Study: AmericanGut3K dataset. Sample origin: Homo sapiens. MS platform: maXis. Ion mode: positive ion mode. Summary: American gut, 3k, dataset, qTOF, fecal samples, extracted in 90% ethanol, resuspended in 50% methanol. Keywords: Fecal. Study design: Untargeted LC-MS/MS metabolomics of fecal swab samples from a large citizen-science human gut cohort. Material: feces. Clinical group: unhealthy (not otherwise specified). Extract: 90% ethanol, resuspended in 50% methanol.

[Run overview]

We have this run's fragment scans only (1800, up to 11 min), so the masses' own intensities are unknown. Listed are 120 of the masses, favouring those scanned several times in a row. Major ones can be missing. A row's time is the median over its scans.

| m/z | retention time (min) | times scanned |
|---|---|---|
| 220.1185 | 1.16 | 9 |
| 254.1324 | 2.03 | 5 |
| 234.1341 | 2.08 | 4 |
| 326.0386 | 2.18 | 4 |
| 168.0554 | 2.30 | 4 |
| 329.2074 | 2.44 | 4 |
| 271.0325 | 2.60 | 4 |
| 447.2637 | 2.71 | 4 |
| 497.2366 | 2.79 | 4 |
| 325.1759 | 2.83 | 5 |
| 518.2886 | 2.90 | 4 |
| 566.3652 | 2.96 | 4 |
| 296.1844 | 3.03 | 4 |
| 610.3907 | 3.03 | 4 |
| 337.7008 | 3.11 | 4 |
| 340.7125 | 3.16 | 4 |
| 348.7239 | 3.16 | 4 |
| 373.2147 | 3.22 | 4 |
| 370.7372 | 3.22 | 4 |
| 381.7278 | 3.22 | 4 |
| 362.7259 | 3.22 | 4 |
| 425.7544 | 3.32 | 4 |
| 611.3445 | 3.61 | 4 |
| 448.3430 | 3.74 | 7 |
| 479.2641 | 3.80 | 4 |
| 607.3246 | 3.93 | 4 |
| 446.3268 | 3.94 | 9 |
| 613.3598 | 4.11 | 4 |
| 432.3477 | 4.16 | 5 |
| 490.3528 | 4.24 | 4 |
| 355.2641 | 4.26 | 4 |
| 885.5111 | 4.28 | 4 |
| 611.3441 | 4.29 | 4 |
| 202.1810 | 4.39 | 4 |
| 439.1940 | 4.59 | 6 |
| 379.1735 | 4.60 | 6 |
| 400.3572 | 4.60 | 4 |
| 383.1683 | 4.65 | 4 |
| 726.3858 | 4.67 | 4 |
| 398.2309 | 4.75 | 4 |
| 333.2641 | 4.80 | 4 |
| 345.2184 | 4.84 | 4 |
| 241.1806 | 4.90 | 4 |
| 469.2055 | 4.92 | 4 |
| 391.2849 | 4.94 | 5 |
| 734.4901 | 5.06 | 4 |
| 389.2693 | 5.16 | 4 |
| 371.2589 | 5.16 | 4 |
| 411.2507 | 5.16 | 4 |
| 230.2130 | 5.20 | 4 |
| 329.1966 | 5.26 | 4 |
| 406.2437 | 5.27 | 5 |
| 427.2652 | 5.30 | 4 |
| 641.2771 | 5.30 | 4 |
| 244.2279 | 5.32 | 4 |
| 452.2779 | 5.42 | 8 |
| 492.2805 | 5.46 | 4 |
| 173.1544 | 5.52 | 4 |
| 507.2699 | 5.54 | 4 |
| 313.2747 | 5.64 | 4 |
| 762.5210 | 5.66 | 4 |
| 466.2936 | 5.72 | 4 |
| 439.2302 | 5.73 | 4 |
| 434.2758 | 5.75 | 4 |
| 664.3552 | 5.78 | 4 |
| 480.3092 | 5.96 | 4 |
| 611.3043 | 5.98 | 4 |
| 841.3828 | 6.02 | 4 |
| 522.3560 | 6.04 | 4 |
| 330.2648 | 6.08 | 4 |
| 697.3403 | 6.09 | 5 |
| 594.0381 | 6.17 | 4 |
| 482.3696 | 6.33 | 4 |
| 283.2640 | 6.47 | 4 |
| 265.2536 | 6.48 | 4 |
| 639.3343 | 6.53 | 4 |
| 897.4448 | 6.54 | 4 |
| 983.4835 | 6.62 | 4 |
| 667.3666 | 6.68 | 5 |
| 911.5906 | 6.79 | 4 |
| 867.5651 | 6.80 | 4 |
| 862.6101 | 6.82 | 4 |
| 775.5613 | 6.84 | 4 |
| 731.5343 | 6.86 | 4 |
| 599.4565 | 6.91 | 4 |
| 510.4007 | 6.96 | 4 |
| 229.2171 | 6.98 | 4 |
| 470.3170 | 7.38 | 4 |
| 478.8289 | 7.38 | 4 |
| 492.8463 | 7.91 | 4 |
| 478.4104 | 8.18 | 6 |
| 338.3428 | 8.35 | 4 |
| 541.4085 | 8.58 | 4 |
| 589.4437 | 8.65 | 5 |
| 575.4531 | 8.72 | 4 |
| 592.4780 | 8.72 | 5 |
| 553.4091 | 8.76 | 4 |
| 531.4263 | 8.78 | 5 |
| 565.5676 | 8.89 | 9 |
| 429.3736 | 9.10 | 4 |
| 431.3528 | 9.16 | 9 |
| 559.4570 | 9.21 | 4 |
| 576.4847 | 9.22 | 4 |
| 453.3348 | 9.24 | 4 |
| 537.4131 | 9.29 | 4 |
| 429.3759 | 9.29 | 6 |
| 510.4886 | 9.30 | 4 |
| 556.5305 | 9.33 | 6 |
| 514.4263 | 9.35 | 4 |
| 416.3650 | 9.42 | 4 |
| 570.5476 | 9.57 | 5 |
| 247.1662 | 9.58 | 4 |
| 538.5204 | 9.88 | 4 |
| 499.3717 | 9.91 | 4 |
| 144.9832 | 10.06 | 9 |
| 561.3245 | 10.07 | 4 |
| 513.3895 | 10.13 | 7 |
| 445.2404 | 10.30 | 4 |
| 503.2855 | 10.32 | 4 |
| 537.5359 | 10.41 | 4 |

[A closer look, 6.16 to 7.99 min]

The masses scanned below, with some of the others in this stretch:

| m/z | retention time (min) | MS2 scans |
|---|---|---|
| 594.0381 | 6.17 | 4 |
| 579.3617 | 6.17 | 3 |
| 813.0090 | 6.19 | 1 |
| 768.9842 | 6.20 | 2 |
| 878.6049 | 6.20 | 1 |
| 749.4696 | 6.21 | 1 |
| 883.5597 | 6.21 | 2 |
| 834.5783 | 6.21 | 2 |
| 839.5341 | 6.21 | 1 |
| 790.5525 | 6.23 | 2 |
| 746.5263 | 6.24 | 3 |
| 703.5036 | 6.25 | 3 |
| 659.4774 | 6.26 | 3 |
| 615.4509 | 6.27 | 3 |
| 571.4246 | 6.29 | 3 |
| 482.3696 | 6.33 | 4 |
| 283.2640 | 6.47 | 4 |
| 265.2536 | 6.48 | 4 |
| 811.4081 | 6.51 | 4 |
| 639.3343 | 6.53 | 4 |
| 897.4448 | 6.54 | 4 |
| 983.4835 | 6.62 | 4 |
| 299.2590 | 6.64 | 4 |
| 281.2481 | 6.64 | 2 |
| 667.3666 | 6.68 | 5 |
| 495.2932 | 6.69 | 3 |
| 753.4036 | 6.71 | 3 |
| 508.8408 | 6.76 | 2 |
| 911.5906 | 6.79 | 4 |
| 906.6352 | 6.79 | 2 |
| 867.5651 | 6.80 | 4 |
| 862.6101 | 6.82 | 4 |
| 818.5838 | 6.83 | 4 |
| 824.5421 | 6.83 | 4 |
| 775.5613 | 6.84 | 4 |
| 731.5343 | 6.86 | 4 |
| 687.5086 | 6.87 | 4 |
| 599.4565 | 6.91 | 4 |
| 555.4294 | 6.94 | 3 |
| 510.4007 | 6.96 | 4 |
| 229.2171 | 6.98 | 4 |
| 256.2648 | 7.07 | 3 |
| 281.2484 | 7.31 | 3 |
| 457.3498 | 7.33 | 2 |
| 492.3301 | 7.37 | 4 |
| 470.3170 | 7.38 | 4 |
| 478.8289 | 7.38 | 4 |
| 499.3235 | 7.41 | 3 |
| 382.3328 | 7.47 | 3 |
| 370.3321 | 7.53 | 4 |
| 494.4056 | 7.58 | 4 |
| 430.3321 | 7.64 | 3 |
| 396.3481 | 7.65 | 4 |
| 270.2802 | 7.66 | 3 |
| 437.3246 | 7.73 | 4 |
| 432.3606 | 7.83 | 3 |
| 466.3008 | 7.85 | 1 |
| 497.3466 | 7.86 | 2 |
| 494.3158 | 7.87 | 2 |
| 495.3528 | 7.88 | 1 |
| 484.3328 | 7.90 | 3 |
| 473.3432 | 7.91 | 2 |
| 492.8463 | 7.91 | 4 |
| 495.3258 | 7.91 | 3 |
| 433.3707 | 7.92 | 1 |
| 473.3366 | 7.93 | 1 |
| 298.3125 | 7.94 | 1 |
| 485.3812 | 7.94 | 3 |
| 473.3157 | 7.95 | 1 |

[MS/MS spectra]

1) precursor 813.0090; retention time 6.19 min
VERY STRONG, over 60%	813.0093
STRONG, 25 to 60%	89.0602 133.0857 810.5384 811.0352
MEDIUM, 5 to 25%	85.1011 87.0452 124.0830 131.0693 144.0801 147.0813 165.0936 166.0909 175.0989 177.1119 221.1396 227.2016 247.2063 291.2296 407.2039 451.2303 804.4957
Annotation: Small ions: 89.0602 C4H9O2+, 87.0452 C4H7O2+, 85.1011 C6H13+.

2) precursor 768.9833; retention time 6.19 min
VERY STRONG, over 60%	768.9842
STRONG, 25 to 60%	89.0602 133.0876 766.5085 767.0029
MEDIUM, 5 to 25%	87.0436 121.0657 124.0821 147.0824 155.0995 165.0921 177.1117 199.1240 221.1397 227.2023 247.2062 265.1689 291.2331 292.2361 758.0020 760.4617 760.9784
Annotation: Small ions: 121.0657 C8H9O+, 89.0602 C4H9O2+, 87.0436 C4H7O2+.

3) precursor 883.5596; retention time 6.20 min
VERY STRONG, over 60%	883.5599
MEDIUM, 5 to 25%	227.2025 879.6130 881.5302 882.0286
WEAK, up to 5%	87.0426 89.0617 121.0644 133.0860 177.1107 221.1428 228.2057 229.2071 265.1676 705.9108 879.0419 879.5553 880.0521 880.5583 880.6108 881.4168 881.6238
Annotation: Ion formula probably C42H84NaO17+.

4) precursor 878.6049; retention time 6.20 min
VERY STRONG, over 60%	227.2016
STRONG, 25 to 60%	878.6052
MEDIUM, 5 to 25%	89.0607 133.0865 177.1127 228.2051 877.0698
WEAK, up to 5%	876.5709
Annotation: Likely CCCCCCCCCCCC(=O)OCCOCCOCCOCCOCCOCCOCCOCCOCCOCCOCCOCCOCCOCCOCCO or a close isomer (C42H84O17, [M+NH4]+). Class: Fatty Acyls.
Peak assignments:
- 878.6052 C42H88NO17+ (precursor)
- 227.2016 C14H27O2+
- 177.1127 C8H17O4+
- 133.0865 C6H13O3+
- 89.0607 C4H9O2+

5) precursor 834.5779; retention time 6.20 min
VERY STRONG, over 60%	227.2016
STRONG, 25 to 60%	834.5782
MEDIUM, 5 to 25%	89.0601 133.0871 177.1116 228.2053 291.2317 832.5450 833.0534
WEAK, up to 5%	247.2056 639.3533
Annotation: Likely CCCCCCCCCCCC(=O)OCCOCCOCCOCCOCCOCCOCCOCCOCCOCCOCCOCCOCCOCCO or a close isomer (C40H80O16, [M+NH4]+).
Peak assignments:
- 834.5782 C40H84NO16+ (precursor)
- 291.2317 C19H31O2+
- 247.2056 C17H27O+
- 227.2016 C14H27O2+
- 133.0871 C6H13O3+
- 89.0601 C4H9O2+

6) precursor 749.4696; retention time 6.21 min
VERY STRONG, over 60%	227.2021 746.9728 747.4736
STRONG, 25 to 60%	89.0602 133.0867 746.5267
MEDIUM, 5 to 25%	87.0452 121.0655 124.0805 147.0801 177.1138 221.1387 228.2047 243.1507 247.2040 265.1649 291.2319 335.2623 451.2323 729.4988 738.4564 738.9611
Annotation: Small ions: 133.0867 C6H13O3+, 89.0602 C4H9O2+, 87.0452 C4H7O2+.

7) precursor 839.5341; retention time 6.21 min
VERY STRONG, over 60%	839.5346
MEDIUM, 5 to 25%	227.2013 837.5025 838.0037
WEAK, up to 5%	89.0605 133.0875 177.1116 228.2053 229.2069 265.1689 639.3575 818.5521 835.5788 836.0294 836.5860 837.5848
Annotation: Elutes with scan 5, and the two masses fit one molecule, C40H80O16, as [M+NH4]+ there and [M+Na]+ here. The ion is then C40H80NaO16+.

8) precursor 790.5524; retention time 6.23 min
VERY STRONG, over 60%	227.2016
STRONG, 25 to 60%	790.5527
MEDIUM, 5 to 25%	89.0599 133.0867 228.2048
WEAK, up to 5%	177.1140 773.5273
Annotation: Likely CCCCCCCCCCCC(=O)OCCOCCOCCOCCOCCOCCOCCOCCOCCOCCOCCOCCOCCO or a close isomer (C38H76O15, [M+NH4]+).
Peak assignments:
- 790.5527 C38H80NO15+ (precursor)
- 227.2016 C14H27O2+
- 177.1140 C8H17O4+
- 133.0867 C6H13O3+
- 89.0599 C4H9O2+

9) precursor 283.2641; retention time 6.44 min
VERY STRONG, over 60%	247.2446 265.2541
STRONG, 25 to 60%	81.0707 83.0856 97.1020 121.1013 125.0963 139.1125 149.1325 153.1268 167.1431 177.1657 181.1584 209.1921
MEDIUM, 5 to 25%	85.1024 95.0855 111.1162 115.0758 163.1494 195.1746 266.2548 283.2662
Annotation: Composition C18H35O2+; not identified further.
Peak assignments:
- 283.2662 C18H35O2+ (precursor)
- 265.2541 C18H33O+ (H2O lost)
- 247.2446 C18H31+ (2 H2O lost)
- 209.1921 C14H25O+ (C4H10O lost)
- 195.1746 C13H23O+ (C5H12O lost)
- 181.1584 C12H21O+
- 167.1431 C11H19O+
- 149.1325 C11H17+
- 139.1125 C9H15O+
- 125.0963 C8H13O+
- 121.1013 C9H13+
- 115.0758 C6H11O2+
- 97.1020 C7H13+
- 95.0855 C7H11+
- 85.1024 C6H13+
- 83.0856 C6H11+
- 81.0707 C6H9+

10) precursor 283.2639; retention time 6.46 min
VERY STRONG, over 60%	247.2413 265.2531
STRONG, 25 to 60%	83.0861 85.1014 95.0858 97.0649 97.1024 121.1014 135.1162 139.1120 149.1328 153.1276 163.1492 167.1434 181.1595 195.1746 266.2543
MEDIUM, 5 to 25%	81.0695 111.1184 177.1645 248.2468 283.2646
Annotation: Composition C18H35O2+; not identified further.
Peak assignments:
- 283.2646 C18H35O2+ (precursor)
- 265.2531 C18H33O+ (H2O lost)
- 195.1746 C13H23O+ (C5H12O lost)
- 181.1595 C12H21O+
- 167.1434 C11H19O+
- 153.1276 C10H17O+
- 149.1328 C11H17+
- 139.1120 C9H15O+
- 121.1014 C9H13+
- 97.1024 C7H13+
- 97.0649 C6H9O+
- 95.0858 C7H11+
- 85.1014 C6H13+
- 83.0861 C6H11+
- 81.0695 C6H9+

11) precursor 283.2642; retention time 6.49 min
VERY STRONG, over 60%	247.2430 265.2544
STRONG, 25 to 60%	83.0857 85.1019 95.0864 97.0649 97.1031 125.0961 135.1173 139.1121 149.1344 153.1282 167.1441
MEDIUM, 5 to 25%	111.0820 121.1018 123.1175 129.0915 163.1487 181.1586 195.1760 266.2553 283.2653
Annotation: Composition C18H35O2+; not identified further.
Peak assignments:
- 283.2653 C18H35O2+ (precursor)
- 265.2544 C18H33O+ (H2O lost)
- 247.2430 C18H31+ (2 H2O lost)
- 195.1760 C13H23O+ (C5H12O lost)
- 181.1586 C12H21O+
- 167.1441 C11H19O+
- 153.1282 C10H17O+
- 139.1121 C9H15O+
- 135.1173 C10H15+
- 129.0915 C7H13O2+
- 125.0961 C8H13O+
- 123.1175 C9H15+
- 121.1018 C9H13+
- 97.0649 C6H9O+
- 95.0864 C7H11+
- 85.1019 C6H13+
- 83.0857 C6H11+

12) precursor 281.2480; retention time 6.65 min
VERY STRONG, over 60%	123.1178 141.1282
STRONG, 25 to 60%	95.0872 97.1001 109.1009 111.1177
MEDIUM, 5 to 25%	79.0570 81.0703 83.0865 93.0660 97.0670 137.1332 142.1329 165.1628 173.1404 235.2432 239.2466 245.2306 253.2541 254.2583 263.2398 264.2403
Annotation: Composition C18H33O2+; not identified further.
Peak assignments:
- 253.2541 C17H33O+ (CO lost)
- 235.2432 C17H31+ (CH2O2 lost)
- 141.1282 C9H17O+
- 137.1332 C10H17+
- 123.1178 C9H15+
- 111.1177 C8H15+
- 109.1009 C8H13+
- 83.0865 C6H11+
- 81.0703 C6H9+

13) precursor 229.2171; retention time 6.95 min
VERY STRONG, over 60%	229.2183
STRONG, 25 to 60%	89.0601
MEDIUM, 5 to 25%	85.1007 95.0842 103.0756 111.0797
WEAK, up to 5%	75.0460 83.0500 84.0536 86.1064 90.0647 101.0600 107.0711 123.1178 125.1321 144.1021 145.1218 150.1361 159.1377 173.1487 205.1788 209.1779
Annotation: C14H29O2+; most likely C14H28O2 as [M+H]+. No structure assigned. Class: Fatty Acyls.
Possible structures for C14H28O2 [M+H]+ (probability):
- 26% Myristic acid, CCCCCCCCCCCCCC(=O)O
- 14% Ethyl dodecanoate, CCCCCCCCCCCC(=O)OCC
- 4% Decyl butyrate, CCCCCCCCCCOC(=O)CCC
- 56% none of these
Peak assignments:
- 229.2183 C14H29O2+ (precursor)
- 159.1377 C9H19O2+ (C5H10 lost)
- 125.1321 C9H17+
- 123.1178 C9H15+
- 103.0756 C5H11O2+
- 101.0600 C5H9O2+
- 85.1007 C6H13+
- 83.0500 C5H7O+

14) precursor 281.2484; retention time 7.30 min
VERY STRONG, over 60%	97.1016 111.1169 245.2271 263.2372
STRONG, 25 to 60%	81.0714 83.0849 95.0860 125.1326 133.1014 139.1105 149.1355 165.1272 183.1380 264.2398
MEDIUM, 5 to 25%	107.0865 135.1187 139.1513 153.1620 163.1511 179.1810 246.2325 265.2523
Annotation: Composition C18H33O2+; not identified further.
Peak assignments:
- 263.2372 C18H31O+ (H2O lost)
- 245.2271 C18H29+ (2 H2O lost)
- 183.1380 C11H19O2+ (C7H14 lost)
- 179.1810 C13H23+
- 165.1272 C11H17O+
- 133.1014 C10H13+
- 125.1326 C9H17+
- 111.1169 C8H15+
- 107.0865 C8H11+
- 97.1016 C7H13+
- 95.0860 C7H11+
- 83.0849 C6H11+

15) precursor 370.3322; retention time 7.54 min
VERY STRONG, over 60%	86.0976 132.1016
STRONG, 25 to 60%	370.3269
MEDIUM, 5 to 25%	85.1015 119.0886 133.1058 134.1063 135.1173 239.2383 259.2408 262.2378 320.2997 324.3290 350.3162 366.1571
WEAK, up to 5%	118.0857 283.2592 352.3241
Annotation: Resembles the [M+H]+ spectrum of Leu-C10:0 (CCCCCCCCCC(=O)NC(CC(C)C)C(=O)O, m/z 286.2377); the precursor differs by +C6H12. That gives C22H43NO3 ([M+H]+). Likely change: C6H12 more (longer chain). The scaffold is a hypothesis.
Peak assignments:
- 352.3241 C22H42NO2+ (H2O lost)
- 324.3290 C21H42NO+ (CH2O2 lost)
- 239.2383 C16H31O+
- 135.1173 C10H15+
- 132.1016 C6H14NO2+
- 118.0857 C5H12NO2+
- 86.0976 C5H12N+
- 85.1015 C6H13+

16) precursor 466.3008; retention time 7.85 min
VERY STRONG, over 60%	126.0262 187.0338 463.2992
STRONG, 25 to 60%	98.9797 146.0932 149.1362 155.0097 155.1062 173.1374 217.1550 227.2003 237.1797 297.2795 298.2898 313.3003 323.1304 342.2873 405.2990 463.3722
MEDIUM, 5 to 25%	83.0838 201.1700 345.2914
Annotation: Ion formula probably C26H44NO4S+. This scan alone may not settle the call.

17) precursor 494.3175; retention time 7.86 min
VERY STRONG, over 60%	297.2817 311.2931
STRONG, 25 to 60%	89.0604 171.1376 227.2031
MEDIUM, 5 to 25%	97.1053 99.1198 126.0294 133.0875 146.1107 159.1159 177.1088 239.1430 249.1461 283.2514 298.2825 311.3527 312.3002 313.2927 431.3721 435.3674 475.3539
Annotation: Small ions: 133.0875 C6H13O3+, 89.0604 C4H9O2+.

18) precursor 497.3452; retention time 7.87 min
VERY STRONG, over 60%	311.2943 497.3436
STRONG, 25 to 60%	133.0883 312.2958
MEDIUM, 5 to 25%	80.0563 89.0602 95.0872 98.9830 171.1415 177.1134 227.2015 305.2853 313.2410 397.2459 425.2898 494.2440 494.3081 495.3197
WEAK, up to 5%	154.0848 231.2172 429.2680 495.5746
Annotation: Small ions: 89.0602 C4H9O2+.

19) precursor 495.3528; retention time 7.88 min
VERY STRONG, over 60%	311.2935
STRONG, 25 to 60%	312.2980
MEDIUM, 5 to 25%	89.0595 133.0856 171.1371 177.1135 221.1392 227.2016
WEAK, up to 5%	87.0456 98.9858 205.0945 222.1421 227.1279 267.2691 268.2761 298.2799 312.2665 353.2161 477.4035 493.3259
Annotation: Ion formula probably C24H52N2O6P+. This scan alone may not settle the call.

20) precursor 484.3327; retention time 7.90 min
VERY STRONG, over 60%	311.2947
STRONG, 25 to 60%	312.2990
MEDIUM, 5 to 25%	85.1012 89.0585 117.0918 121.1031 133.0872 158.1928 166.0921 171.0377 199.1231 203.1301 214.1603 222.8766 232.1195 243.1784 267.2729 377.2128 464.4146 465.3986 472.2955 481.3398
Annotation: Small ions: 133.0872 C6H13O3+, 117.0918 C6H13O2+, 85.1012 C6H13+.

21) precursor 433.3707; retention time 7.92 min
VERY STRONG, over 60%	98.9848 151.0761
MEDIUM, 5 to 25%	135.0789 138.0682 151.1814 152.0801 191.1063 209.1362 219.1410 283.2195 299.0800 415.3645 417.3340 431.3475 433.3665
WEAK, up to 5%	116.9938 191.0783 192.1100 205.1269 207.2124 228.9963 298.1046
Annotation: C28H49O3+; most likely C28H48O3 as [M+H]+. No structure assigned. This scan alone may not settle the call.
Peak assignments:
- 433.3665 C28H49O3+ (precursor)
- 207.2124 C15H27+
- 191.1063 C12H15O2+
- 151.0761 C9H11O2+

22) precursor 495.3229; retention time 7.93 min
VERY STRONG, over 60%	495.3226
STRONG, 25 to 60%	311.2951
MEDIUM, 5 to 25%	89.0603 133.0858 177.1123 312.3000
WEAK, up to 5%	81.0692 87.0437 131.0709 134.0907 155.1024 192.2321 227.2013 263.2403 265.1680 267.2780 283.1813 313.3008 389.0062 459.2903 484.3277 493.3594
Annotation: Small ions: 89.0603 C4H9O2+, 87.0437 C4H7O2+.

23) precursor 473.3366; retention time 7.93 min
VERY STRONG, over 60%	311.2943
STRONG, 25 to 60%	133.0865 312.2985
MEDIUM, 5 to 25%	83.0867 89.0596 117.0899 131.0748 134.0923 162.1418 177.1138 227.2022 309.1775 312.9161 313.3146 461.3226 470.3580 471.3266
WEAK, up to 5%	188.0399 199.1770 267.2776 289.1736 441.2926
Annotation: Ion formula probably C28H45N2O4+. This scan alone may not settle the call.
Peak assignments:
- 311.2943 C20H39O2+
- 227.2022 C14H27O2+
- 83.0867 C6H11+

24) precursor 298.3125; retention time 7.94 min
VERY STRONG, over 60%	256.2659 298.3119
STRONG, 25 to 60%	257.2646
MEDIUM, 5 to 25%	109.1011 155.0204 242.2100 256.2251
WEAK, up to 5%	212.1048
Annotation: C19H40NO+; most likely C19H39NO as [M+H]+. No structure assigned. This scan alone may not settle the call.
Peak assignments:
- 298.3119 C19H40NO+ (precursor)
- 256.2659 C16H34NO+ (C3H6 lost)
- 109.1011 C8H13+

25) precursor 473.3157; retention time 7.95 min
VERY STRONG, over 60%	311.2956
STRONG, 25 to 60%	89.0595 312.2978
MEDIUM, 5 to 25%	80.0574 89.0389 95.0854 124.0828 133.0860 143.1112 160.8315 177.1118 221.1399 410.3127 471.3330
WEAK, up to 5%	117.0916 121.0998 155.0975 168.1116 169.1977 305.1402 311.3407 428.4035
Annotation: Small ions: 95.0854 C7H11+, 89.0595 C4H9O2+, 89.0389 C7H5+.

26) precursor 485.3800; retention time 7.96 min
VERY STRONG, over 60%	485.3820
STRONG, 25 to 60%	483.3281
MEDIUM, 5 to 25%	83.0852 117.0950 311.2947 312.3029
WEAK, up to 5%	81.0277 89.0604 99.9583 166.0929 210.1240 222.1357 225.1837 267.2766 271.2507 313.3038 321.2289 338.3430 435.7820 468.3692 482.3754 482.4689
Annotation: Ion formula probably C28H53O6+. This scan alone may not settle the call.

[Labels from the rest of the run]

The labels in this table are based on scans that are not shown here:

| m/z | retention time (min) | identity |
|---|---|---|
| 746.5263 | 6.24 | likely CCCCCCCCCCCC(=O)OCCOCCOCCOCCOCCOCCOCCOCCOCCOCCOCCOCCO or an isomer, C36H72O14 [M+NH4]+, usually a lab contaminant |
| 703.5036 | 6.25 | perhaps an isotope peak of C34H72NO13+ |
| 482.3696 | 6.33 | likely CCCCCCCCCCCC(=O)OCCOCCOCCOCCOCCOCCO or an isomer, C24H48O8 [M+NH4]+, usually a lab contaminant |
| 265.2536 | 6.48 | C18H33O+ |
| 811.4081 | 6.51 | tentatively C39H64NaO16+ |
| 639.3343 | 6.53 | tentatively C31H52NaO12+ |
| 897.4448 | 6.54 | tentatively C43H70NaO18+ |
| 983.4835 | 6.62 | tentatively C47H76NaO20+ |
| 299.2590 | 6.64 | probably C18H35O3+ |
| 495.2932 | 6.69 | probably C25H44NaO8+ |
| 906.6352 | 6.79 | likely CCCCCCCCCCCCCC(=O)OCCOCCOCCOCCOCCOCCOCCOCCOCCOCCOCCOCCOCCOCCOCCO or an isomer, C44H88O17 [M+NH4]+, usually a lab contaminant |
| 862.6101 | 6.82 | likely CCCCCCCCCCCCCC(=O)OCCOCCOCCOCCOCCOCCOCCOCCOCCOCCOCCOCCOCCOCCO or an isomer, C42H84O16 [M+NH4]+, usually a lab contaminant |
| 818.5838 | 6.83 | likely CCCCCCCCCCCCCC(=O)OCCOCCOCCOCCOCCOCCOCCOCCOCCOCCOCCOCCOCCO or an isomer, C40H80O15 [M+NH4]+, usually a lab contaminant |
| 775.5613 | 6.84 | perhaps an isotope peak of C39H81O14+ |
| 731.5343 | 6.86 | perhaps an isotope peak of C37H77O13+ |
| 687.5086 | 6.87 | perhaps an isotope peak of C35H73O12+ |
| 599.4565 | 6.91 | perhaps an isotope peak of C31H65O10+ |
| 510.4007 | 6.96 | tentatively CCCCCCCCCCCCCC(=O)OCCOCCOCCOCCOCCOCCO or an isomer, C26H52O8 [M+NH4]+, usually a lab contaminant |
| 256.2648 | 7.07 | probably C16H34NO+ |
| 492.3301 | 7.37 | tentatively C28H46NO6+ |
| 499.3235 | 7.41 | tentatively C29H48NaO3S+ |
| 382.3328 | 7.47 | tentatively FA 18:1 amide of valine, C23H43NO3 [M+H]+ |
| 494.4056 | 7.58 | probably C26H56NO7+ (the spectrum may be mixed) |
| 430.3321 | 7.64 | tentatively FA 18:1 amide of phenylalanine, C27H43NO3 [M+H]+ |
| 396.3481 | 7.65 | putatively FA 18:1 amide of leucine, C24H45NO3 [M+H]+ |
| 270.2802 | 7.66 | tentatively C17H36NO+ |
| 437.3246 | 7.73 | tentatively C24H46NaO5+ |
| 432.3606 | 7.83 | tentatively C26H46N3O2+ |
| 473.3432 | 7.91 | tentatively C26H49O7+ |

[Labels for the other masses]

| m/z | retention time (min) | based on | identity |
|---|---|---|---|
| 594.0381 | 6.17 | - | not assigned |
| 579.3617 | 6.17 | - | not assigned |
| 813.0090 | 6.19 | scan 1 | not assigned |
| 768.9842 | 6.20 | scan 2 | not assigned |
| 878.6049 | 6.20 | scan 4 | likely CCCCCCCCCCCC(=O)OCCOCCOCCOCCOCCOCCOCCOCCOCCOCCOCCOCCOCCOCCOCCO or an isomer, C42H84O17 [M+NH4]+, usually a lab contaminant |
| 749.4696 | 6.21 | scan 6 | not assigned |
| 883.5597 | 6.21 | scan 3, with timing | probably [M+Na]+ of the molecule that gives 878.6049 (C42H84O17), usually a lab contaminant |
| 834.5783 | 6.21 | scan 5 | likely CCCCCCCCCCCC(=O)OCCOCCOCCOCCOCCOCCOCCOCCOCCOCCOCCOCCOCCOCCO or an isomer, C40H80O16 [M+NH4]+, usually a lab contaminant |
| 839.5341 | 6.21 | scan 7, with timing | probably [M+Na]+ of the molecule that gives 834.5783 (C40H80O16), usually a lab contaminant |
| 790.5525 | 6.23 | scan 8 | likely CCCCCCCCCCCC(=O)OCCOCCOCCOCCOCCOCCOCCOCCOCCOCCOCCOCCOCCO or an isomer, C38H76O15 [M+NH4]+, usually a lab contaminant |
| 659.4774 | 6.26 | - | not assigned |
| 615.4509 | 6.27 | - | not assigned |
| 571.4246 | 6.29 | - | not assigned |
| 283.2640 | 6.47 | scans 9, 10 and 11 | C18H35O2+ |
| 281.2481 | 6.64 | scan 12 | C18H33O2+ |
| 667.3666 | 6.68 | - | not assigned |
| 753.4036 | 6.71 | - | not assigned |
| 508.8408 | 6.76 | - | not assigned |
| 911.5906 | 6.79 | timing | probably [M+Na]+ of the molecule that gives 906.6352 (C44H88O17), usually a lab contaminant |
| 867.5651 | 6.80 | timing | probably [M+Na]+ of the molecule that gives 862.6101 (C42H84O16), usually a lab contaminant |
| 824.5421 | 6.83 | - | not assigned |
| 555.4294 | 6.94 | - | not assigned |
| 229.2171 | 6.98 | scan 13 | probably C14H28O2 [M+H]+ |
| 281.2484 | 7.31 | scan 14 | C18H33O2+ |
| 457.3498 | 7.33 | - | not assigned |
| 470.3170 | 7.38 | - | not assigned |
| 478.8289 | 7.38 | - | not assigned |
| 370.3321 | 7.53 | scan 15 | probably C22H43NO3 [M+H]+ |
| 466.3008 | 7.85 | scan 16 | tentatively C26H44NO4S+ |
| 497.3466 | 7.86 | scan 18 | not assigned |
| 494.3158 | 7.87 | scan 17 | not assigned |
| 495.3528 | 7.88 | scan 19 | tentatively C24H52N2O6P+ |
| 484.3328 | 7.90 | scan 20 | not assigned |
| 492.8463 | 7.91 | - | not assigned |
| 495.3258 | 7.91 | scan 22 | not assigned |
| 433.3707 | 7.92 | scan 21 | probably C28H48O3 [M+H]+ |
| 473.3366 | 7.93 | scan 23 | tentatively C28H45N2O4+ |
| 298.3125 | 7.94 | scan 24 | probably C19H39NO [M+H]+ |
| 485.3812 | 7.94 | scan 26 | tentatively C28H53O6+ |
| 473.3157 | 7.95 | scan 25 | not assigned |

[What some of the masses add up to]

- At 6.20 min, 2 masses probably come from one molecule, likely CCCCCCCCCCCC(=O)OCCOCCOCCOCCOCCOCCOCCOCCOCCOCCOCCOCCOCCOCCOCCO or an isomer (C42H84O17), usually a lab contaminant: 878.6049 [M+NH4]+ and 883.5597 [M+Na]+.
- At 6.21 min, 2 masses probably come from one molecule, likely CCCCCCCCCCCC(=O)OCCOCCOCCOCCOCCOCCOCCOCCOCCOCCOCCOCCOCCOCCO or an isomer (C40H80O16), usually a lab contaminant: 834.5783 [M+NH4]+ and 839.5341 [M+Na]+.
- At 6.79 min, 2 masses probably come from one molecule, likely CCCCCCCCCCCCCC(=O)OCCOCCOCCOCCOCCOCCOCCOCCOCCOCCOCCOCCOCCOCCOCCO or an isomer (C44H88O17), usually a lab contaminant: 906.6352 [M+NH4]+ and 911.5906 [M+Na]+.
- At 6.82 min, 2 masses probably come from one molecule, likely CCCCCCCCCCCCCC(=O)OCCOCCOCCOCCOCCOCCOCCOCCOCCOCCOCCOCCOCCOCCO or an isomer (C42H84O16), usually a lab contaminant: 862.6101 [M+NH4]+ and 867.5651 [M+Na]+.